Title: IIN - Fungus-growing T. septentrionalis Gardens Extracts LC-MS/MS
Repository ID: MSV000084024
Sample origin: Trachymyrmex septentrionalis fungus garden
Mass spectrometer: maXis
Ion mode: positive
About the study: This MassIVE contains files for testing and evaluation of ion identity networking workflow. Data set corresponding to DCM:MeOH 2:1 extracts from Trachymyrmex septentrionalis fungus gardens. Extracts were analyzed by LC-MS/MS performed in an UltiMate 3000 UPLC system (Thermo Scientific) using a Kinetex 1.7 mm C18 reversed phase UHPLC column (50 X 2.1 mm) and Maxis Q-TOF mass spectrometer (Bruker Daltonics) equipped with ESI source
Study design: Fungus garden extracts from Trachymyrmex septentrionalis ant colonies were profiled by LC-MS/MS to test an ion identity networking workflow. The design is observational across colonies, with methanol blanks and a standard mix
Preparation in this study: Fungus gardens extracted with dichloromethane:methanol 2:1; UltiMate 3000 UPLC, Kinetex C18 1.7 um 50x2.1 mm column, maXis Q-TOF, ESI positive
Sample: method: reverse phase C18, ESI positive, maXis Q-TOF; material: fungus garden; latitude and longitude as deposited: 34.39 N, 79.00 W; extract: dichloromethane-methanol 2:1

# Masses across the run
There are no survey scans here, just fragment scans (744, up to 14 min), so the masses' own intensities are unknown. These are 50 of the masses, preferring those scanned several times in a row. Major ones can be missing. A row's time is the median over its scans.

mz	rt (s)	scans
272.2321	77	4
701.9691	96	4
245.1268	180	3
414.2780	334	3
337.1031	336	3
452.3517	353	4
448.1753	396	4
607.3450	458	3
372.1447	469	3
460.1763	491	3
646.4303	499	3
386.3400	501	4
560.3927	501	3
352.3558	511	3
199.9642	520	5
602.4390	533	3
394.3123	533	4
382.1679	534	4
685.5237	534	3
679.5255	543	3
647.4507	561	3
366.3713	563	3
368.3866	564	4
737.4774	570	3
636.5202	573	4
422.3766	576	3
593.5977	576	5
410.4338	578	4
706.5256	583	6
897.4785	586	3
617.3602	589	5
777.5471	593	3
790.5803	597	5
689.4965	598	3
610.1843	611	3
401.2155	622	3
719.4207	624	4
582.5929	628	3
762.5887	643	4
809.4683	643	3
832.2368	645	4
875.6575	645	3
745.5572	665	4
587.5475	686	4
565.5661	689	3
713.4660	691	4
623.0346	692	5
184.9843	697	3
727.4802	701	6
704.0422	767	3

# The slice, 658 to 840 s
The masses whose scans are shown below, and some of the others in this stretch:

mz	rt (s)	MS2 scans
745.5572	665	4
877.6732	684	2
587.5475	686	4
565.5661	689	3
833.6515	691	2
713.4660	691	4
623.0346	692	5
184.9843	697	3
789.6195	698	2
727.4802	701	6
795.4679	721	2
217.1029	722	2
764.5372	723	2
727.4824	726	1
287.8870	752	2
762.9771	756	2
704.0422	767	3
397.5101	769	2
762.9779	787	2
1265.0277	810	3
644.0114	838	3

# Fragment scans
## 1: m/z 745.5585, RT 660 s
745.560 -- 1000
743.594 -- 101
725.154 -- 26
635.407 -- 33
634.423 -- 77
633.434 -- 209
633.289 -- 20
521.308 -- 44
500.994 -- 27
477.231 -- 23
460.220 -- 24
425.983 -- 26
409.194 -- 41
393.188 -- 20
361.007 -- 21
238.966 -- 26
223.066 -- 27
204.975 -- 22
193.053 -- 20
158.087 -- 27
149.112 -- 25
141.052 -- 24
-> Tentative composition C43H78NaO8+.

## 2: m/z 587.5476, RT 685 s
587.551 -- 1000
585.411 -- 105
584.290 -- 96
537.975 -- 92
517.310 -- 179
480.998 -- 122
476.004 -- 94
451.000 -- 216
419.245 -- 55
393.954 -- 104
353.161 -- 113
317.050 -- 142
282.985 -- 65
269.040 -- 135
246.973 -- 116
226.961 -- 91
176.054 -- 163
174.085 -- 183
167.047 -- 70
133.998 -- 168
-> The ion is C36H72N2NaO2+. This ion alone may not settle the call.

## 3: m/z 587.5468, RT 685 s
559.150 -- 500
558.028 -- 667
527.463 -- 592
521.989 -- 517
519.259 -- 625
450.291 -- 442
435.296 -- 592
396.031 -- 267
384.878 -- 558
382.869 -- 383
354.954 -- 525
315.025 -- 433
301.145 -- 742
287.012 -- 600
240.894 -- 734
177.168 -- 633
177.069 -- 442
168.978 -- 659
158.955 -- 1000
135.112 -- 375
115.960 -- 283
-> Tentative composition C36H72N2NaO2+. This ion alone may not settle the call.

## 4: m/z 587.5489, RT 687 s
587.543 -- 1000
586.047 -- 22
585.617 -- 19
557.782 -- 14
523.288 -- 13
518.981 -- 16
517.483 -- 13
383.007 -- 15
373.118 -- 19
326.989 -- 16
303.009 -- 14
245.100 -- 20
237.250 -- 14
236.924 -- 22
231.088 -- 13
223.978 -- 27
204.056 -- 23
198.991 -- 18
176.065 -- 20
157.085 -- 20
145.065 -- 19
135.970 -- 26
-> Tentative composition C36H72N2NaO2+. This ion alone may not settle the call.

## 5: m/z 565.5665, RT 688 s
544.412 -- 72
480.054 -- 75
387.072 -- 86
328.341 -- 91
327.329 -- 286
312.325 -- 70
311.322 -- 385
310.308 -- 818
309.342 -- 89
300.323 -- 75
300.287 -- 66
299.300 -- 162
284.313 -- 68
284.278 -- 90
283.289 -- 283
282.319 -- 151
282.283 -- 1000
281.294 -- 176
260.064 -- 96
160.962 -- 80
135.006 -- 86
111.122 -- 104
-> Tentative composition C36H73N2O2+. Some main peaks are unassigned, so the spectrum may be mixed.

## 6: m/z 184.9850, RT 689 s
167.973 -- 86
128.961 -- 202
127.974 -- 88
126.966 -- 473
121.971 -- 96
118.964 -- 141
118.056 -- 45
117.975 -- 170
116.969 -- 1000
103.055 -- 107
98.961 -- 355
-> Reads as inorganic or metal-containing ion.

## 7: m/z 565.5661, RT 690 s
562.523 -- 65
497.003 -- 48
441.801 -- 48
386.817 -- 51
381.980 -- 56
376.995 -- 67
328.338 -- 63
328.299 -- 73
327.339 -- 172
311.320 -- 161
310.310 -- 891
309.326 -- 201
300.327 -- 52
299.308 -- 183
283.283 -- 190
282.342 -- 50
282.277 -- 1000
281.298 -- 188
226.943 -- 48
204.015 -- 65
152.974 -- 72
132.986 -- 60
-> Tentative composition C36H73N2O2+.
Possible structures for C36H72N2O2 [M+H]+ (probability):
- N-[2-(hexadecanoylamino)ethyl]octadecanamide, CCCCCCCCCCCCCCCCCC(=O)NCCNC(=O)CCCCCCCCCCCCCCC (0.21)
- N-[4-(hexadecanoylamino)butyl]hexadecanamide, CCCCCCCCCCCCCCCC(=O)NCCCCNC(=O)CCCCCCCCCCCCCCC (0.08)
- not listed (0.71)
Annotated peaks:
- 327.339 = C20H43N2O+
- 310.310 = C20H40NO+
- 309.326 = C20H41N2+
- 300.327 = C19H42NO+
- 299.308 = C18H39N2O+
- 282.277 = C18H36NO+

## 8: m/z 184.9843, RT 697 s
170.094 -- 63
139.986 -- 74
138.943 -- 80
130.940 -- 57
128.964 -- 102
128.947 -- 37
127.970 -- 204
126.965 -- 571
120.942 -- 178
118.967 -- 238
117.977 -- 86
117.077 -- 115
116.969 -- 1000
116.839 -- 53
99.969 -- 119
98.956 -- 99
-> Reads as inorganic or metal-containing ion.

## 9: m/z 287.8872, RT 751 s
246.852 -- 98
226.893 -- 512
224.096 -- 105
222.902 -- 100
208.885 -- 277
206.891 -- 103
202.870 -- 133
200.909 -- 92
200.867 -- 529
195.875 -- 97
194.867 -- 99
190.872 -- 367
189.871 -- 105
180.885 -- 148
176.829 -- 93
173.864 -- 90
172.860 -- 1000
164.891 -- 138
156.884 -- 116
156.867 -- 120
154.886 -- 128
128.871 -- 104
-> Tentative composition C4H5Cl2KNO5S+. A better scan would help confirm this. Some main peaks are unassigned, so the spectrum may be mixed.

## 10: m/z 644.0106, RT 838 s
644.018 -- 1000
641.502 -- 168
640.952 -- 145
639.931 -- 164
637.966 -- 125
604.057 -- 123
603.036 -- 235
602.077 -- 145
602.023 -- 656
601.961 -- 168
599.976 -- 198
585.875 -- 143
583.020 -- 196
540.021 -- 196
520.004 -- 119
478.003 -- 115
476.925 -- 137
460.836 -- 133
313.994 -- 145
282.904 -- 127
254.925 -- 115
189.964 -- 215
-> Losses from the precursor: C3H6 to 601.961.

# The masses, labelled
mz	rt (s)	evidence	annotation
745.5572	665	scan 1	tentatively C43H78NaO8+
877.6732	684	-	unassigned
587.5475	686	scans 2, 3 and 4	probably C36H72N2NaO2+
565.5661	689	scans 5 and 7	tentatively C36H73N2O2+ (the spectrum may be mixed)
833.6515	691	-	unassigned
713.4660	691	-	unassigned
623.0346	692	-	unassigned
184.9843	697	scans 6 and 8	probably an inorganic or metal-containing ion
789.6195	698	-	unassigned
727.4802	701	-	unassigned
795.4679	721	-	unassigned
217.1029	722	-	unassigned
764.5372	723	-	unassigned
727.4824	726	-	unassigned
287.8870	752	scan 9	tentatively C4H5Cl2KNO5S+ (the spectrum may be mixed)
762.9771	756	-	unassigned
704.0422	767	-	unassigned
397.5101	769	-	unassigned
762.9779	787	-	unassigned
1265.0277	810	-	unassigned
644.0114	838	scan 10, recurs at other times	unassigned (perhaps background, or a peak's tail)